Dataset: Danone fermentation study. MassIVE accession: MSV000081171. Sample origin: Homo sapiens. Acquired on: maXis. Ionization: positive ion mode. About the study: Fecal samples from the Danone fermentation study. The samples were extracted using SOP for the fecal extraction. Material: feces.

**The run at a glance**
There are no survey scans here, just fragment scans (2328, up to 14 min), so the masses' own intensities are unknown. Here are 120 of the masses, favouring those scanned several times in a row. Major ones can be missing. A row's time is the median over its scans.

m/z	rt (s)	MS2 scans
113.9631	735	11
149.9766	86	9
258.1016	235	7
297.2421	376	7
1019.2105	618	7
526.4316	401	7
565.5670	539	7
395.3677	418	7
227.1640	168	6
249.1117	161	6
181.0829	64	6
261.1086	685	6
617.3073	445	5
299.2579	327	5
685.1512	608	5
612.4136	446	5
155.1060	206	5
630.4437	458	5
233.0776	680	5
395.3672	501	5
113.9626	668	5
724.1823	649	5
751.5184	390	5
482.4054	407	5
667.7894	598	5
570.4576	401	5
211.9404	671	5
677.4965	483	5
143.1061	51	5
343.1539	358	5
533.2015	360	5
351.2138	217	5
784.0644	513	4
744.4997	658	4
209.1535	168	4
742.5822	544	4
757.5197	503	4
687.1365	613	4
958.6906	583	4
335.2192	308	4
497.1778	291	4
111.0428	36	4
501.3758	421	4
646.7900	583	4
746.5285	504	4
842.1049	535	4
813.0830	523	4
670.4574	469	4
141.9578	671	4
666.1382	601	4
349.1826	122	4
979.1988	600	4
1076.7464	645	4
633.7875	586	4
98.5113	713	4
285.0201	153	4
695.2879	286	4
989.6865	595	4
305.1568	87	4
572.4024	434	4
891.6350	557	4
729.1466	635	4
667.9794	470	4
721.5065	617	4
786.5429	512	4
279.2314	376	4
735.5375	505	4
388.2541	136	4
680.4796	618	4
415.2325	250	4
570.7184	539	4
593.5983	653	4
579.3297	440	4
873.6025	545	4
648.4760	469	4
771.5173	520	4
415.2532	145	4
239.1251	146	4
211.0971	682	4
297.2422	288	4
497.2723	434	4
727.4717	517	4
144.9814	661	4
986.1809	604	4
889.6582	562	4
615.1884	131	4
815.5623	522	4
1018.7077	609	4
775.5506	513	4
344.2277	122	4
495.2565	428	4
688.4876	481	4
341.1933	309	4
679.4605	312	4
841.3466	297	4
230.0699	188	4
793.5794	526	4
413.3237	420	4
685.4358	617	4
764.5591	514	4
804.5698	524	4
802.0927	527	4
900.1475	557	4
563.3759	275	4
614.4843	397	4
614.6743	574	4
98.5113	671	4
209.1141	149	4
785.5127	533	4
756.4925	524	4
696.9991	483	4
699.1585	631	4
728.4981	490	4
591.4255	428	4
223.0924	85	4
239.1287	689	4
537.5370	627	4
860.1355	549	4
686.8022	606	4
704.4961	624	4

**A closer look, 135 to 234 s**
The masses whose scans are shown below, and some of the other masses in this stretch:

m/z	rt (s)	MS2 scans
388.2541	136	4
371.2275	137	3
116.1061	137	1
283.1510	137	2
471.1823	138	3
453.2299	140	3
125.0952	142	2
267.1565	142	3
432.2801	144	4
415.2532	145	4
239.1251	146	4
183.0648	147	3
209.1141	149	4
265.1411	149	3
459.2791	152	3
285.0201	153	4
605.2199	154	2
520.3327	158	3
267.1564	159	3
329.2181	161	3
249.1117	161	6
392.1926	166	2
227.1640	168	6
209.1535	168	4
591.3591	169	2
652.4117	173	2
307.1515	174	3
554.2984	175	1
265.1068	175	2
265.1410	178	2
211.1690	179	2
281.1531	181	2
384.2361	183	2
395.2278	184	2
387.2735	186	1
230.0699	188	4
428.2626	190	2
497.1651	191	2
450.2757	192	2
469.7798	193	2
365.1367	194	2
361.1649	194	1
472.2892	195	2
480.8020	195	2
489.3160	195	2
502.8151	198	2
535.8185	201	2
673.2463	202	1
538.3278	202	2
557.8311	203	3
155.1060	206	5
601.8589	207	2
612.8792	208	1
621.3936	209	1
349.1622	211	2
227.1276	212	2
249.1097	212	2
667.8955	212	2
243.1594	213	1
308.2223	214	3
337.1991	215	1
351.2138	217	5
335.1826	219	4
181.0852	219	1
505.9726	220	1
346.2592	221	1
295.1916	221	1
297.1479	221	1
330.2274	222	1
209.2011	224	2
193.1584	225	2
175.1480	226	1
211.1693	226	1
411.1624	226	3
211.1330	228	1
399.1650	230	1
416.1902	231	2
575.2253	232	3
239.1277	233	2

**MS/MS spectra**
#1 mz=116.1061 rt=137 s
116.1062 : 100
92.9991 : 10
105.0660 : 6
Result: Tentative composition C6H14NO+. A better scan would help confirm this.

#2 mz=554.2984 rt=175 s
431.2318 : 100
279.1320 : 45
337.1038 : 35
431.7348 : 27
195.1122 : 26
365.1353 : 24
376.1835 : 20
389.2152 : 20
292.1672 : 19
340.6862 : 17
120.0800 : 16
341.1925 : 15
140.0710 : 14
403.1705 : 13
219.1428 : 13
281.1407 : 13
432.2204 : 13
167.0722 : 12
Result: By mass alone: 140.0710 C7H10NO2+, 120.0800 C8H10N+. Possible markers: 120.0800 (phenylalanine immonium). Formula: undetermined. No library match.

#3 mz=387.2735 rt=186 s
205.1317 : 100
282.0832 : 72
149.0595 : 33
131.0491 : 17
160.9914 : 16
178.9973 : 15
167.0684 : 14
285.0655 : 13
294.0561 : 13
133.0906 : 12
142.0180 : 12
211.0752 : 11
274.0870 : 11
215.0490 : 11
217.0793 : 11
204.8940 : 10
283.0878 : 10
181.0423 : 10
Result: Ion formula C20H36N4NaO2+; adduct and structure open. A better scan would help confirm this.

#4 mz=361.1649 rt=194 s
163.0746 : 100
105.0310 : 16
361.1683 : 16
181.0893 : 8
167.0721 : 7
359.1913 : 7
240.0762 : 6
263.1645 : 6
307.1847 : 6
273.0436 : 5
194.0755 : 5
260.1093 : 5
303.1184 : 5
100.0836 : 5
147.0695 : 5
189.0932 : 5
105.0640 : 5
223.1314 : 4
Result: Ion formula C20H25O6+; adduct and structure open.
Peak assignments:
- 163.0746: C10H11O2+
- 223.1314: C13H19O3+
- 263.1645: C16H23O3+ (loss of C4H2O3)
- 361.1683: C20H25O6+ (precursor)

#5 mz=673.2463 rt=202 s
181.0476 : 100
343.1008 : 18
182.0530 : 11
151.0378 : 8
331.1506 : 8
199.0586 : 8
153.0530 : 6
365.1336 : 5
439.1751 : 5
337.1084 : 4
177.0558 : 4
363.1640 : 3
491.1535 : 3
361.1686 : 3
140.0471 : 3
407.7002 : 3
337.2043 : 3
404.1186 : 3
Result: Ion formula C32H42NaO14+; adduct and structure open. Likely class: Tannins.
Peak assignments:
- 153.0530: C6H10NaO3+
- 181.0476: C7H10NaO4+
- 199.0586: C7H12NaO5+
- 331.1506: C17H24NaO5+
- 439.1751: C25H27O7+

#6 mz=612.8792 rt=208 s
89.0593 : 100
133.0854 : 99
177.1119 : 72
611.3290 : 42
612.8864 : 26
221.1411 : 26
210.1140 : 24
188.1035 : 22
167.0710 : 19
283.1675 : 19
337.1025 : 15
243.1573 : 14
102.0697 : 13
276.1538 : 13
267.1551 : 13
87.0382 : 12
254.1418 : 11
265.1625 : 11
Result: By mass alone: 167.0710 C9H11O3+, 89.0593 C4H9O2+. Possible markers: 89.0593 (polyethylene glycol unit). Formula: undetermined. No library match.

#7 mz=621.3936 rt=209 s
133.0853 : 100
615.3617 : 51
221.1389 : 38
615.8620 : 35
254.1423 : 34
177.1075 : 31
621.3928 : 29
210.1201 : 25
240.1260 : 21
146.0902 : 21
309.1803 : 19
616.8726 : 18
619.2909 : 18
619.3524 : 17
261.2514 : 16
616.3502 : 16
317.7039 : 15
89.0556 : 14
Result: Tentative composition C30H57N2O11+. This ion alone may not settle the call.

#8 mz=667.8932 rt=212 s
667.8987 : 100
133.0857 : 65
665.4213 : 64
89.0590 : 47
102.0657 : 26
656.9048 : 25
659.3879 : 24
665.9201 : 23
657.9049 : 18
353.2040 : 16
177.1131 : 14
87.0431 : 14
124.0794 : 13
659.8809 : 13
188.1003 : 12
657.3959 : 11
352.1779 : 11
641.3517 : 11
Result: By mass alone: 102.0657 C3H8N3O+, 89.0590 C4H9O2+, 87.0431 C4H7O2+. Possible markers: 89.0590 (polyethylene glycol unit). Formula: undetermined. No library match.

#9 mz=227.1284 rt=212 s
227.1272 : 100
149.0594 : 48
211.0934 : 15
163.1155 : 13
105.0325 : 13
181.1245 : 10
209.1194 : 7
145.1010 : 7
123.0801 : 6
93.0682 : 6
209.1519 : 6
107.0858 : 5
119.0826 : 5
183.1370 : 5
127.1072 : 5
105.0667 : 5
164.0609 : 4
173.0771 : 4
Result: Tentative composition C12H19O4+.
Peak assignments:
- 105.0325: C7H5O+
- 107.0858: C8H11+
- 123.0801: C8H11O+
- 145.1010: C11H13+
- 149.0594: C9H9O2+
- 183.1370: C11H19O2+ (loss of CO2)
- 227.1272: C12H19O4+ (precursor)
Candidates for C12H18O4 [M+H]+, with the chance of each:
- Senkyunolide N, CCCCC1OC(=O)C2=C1CCC(O)C2O 0.14
- 3-(1-hydroxyoctylidene)oxolane-2,4-dione, CCCCCCCC(O)=C1C(=O)COC1=O 0.03
- CC12CCCC(=O)C1(O)CC(C(=O)O)CC2 0.03
- something else 0.80

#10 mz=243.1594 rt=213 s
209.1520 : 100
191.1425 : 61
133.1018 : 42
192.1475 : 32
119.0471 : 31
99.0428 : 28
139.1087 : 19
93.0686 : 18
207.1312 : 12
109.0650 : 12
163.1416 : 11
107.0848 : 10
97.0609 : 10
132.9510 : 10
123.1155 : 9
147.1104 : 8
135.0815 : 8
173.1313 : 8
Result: Ion formula C13H23O4+; adduct and structure open. A better scan would help confirm this.

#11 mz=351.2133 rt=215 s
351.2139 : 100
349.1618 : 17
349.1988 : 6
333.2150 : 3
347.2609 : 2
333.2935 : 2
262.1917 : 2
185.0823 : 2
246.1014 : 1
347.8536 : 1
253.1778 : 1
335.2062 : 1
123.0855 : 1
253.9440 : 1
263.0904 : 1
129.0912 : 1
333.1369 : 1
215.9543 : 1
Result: Tentative composition C18H32NaO5+. A better scan would help confirm this.

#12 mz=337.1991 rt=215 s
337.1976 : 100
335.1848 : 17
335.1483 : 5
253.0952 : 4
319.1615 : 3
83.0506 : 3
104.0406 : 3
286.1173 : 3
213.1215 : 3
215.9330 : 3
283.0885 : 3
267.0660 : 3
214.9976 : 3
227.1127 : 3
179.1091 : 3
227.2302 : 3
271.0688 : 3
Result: Tentative composition C15H25N6O3+. A better scan would help confirm this.

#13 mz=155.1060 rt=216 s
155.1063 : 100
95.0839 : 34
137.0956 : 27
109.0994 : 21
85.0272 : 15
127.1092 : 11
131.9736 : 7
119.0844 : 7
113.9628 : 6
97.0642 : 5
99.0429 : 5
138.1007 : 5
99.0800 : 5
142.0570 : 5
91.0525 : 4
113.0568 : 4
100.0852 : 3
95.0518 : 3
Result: Ion formula C9H15O2+; adduct and structure open. A better scan would help confirm this.

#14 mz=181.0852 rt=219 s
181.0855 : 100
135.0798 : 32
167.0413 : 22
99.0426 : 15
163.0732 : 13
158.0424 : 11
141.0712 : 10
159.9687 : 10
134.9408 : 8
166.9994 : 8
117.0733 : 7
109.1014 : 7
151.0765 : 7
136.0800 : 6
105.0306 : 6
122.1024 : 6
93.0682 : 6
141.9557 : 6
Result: Tentative composition C10H13O3+.

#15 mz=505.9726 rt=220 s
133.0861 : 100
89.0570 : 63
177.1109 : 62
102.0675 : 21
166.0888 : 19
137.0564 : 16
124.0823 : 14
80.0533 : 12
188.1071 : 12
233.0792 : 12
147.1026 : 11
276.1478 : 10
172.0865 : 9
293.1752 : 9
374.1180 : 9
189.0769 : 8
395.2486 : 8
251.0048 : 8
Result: By mass alone: 172.0865 C10H10N3+, 133.0861 C6H13O3+. Possible markers: 133.0861 (polyethylene glycol unit). Formula: undetermined. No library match.

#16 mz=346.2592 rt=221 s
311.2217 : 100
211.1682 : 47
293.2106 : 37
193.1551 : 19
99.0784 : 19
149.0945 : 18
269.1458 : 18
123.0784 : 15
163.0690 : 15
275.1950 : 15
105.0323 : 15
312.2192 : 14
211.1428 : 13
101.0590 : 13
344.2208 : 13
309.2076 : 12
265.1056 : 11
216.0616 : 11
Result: Tentative composition C18H36NO5+.

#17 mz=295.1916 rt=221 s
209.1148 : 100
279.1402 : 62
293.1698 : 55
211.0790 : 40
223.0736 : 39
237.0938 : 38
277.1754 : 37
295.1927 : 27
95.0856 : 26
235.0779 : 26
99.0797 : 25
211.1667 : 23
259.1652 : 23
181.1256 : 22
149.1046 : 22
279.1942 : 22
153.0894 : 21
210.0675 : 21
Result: Ion formula C17H27O4+; adduct and structure open. A better scan would help confirm this. Much of the strong signal is not assigned to this ion.

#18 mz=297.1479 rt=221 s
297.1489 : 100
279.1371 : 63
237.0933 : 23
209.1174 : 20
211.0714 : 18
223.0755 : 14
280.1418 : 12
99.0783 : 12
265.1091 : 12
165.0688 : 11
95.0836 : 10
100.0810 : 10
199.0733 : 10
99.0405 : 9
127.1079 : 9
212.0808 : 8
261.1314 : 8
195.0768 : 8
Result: Ion formula C19H21O3+; adduct and structure open.

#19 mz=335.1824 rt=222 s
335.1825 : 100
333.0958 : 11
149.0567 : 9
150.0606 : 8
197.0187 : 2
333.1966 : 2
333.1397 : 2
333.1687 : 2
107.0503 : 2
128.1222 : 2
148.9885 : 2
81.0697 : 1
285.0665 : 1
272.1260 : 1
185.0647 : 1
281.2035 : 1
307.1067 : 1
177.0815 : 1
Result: Tentative composition C17H28NaO5+. This ion alone may not settle the call.

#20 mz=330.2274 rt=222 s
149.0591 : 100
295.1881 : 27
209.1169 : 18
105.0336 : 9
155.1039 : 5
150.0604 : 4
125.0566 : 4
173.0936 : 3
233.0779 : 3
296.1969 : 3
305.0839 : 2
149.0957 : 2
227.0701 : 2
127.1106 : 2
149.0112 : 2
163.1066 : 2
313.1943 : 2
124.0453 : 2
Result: Tentative composition C17H32NO5+. A better scan would help confirm this.
Peak assignments:
- 105.0336: C7H5O+
- 149.0591: C9H9O2+

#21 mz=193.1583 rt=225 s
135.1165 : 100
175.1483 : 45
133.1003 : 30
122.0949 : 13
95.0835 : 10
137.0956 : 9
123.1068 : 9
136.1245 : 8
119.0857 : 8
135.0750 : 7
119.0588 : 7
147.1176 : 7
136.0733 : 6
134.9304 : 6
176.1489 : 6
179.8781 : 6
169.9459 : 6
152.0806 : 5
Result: Ion formula C13H21O+; adduct and structure open.
Peak assignments:
- 119.0857: C9H11+ (loss of C4H10O)
- 133.1003: C10H13+ (loss of C3H8O)
- 135.1165: C10H15+ (loss of C3H6O)
- 137.0956: C9H13O+ (loss of C4H8)
- 147.1176: C11H15+ (loss of C2H6O)
- 175.1483: C13H19+ (loss of H2O)
Candidates for C13H20O [M+H]+, with the chance of each:
- Ionone, CC(=O)C=CC1C(C)=CCCC1(C)C 0.44
- 1-(3-methyl-6-prop-1-en-2-ylcyclohex-2-en-1-yl)propan-2-one, C=C(C)C1CCC(C)=CC1CC(C)=O 0.05
- something else 0.51

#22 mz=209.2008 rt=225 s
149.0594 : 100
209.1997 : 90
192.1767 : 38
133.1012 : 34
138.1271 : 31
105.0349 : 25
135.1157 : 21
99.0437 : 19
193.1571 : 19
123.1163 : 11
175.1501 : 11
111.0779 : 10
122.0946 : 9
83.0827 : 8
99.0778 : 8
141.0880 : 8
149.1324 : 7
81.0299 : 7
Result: Tentative composition C13H25N2+. Much of the strong signal is not assigned to this ion.

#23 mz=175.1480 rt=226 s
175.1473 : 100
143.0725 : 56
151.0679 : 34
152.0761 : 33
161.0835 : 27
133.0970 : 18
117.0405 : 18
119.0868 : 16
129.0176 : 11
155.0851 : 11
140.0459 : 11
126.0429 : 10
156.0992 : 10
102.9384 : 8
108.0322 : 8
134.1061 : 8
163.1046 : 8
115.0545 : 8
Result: Ion formula C13H19+; adduct and structure open. This ion alone may not settle the call. Much of the strong signal is not assigned to this ion.

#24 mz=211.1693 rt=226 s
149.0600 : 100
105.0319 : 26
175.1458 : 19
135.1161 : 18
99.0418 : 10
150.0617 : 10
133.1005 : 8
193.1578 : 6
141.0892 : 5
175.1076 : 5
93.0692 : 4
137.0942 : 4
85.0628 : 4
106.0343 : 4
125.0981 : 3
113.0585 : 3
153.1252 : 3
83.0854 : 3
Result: Ion formula C13H23O2+; adduct and structure open. A better scan would help confirm this. Much of the strong signal is not assigned to this ion.

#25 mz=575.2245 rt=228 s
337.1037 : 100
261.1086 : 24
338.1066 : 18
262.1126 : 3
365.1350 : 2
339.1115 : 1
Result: Tentative composition C31H36NaO9+.
Peak assignments:
- 261.1086: C13H18NaO4+
- 337.1037: C18H18NaO5+

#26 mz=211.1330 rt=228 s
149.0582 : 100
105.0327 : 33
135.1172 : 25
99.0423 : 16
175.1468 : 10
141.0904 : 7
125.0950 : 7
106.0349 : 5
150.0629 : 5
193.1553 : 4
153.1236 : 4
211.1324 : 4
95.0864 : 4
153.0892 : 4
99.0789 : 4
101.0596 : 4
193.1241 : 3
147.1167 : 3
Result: Ion formula C12H19O3+; adduct and structure open. A better scan would help confirm this. Much of the strong signal is not assigned to this ion.

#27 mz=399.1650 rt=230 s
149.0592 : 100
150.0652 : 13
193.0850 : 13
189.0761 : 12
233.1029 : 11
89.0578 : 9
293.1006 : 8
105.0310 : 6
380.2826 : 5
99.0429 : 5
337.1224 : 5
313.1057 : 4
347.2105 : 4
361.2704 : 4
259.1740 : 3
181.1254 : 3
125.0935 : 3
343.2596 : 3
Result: Tentative composition C19H27O9+. A better scan would help confirm this.
Peak assignments:
- 149.0592: C9H9O2+
- 189.0761: C8H13O5+
- 193.0850: C11H13O3+
- 233.1029: C10H17O6+
- 293.1006: C15H17O6+
- 313.1057: C18H17O5+

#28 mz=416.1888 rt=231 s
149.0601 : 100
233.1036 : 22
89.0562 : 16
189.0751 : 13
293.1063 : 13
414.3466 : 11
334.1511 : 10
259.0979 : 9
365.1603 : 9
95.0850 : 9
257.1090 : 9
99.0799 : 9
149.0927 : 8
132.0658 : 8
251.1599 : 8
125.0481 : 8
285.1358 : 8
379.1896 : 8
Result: Tentative composition C19H30NO9+. A better scan would help confirm this.
Peak assignments:
- 95.0850: C7H11+
- 99.0799: C6H11O+
- 149.0601: C9H9O2+
- 189.0751: C8H13O5+
- 233.1036: C13H15NO3+•
- 334.1511: C14H24NO8+ (loss of C5H6O)

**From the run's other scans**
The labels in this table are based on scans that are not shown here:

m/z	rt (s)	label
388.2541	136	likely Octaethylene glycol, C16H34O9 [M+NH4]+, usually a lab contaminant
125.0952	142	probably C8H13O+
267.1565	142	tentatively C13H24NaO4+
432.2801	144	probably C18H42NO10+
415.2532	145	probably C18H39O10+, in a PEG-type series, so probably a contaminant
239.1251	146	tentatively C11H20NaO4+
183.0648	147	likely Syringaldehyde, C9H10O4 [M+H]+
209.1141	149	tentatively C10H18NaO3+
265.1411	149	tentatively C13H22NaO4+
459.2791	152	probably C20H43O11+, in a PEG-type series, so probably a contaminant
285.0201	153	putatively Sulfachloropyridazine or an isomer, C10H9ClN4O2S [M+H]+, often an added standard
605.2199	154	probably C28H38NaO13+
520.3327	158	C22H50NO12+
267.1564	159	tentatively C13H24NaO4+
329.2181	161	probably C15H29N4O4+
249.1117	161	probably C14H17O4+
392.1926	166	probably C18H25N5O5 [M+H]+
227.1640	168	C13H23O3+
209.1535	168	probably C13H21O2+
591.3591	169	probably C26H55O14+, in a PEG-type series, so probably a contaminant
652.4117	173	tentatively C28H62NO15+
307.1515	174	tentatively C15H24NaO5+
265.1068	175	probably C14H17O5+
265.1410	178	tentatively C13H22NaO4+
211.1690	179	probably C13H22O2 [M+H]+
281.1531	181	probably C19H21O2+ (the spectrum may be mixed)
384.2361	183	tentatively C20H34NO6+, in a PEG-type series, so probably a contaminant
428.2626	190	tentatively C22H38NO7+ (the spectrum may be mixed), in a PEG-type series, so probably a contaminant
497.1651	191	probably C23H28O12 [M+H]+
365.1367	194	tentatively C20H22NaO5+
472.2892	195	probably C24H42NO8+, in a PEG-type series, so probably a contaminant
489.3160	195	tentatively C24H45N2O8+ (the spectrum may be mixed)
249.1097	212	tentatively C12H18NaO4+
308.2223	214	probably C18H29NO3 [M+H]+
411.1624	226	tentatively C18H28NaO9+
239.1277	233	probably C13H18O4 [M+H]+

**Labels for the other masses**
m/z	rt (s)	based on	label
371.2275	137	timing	probably [M+H]+ of the molecule that gives 388.2541 (likely Octaethylene glycol), usually a lab contaminant
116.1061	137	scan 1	tentatively C6H14NO+
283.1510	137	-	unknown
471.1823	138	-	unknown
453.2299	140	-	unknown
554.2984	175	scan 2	unknown
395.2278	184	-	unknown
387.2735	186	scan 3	probably C20H36N4NaO2+
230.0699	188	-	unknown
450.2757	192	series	likely an ethoxylated polymer, in a series 44.026 Da apart in neutral mass
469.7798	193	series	likely an ethoxylated polymer, in a series 44.026 Da apart in neutral mass
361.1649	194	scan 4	C20H25O6+
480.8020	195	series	likely an ethoxylated polymer, in a series 44.026 Da apart in neutral mass
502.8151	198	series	likely an ethoxylated polymer, in a series 44.026 Da apart in neutral mass
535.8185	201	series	likely an ethoxylated polymer, in a series 44.026 Da apart in neutral mass
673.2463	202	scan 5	C32H42NaO14+
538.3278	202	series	likely an ethoxylated polymer, in a series 44.026 Da apart in neutral mass
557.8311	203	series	likely an ethoxylated polymer, in a series 44.026 Da apart in neutral mass
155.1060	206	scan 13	probably C9H15O2+
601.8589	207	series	likely an ethoxylated polymer, in a series 44.026 Da apart in neutral mass
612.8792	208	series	likely an ethoxylated polymer, in a series 44.026 Da apart in neutral mass
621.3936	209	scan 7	tentatively C30H57N2O11+
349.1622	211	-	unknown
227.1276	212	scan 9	tentatively C12H19O4+
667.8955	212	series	likely an ethoxylated polymer, in a series 44.026 Da apart in neutral mass
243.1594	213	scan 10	probably C13H23O4+
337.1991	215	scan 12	tentatively C15H25N6O3+
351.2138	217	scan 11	tentatively C18H32NaO5+
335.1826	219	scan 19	tentatively C17H28NaO5+
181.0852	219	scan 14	tentatively C10H13O3+
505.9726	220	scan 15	unknown
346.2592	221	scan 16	tentatively C18H36NO5+
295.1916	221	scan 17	probably C17H27O4+ (the spectrum may be mixed)
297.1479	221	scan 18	probably C19H21O3+
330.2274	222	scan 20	tentatively C17H32NO5+
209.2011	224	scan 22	tentatively C13H25N2+ (the spectrum may be mixed)
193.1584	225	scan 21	C13H21O+
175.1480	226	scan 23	probably C13H19+ (the spectrum may be mixed)
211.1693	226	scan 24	probably C13H23O2+ (the spectrum may be mixed)
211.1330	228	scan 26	probably C12H19O3+ (the spectrum may be mixed)
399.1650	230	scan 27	tentatively C19H27O9+
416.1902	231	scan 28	tentatively C19H30NO9+
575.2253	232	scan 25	tentatively C31H36NaO9+

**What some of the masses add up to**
- At 136 s, 2 masses probably come from one molecule, likely Octaethylene glycol (C16H34O9), usually a lab contaminant: 388.2541 [M+NH4]+ and 371.2275 [M+H]+.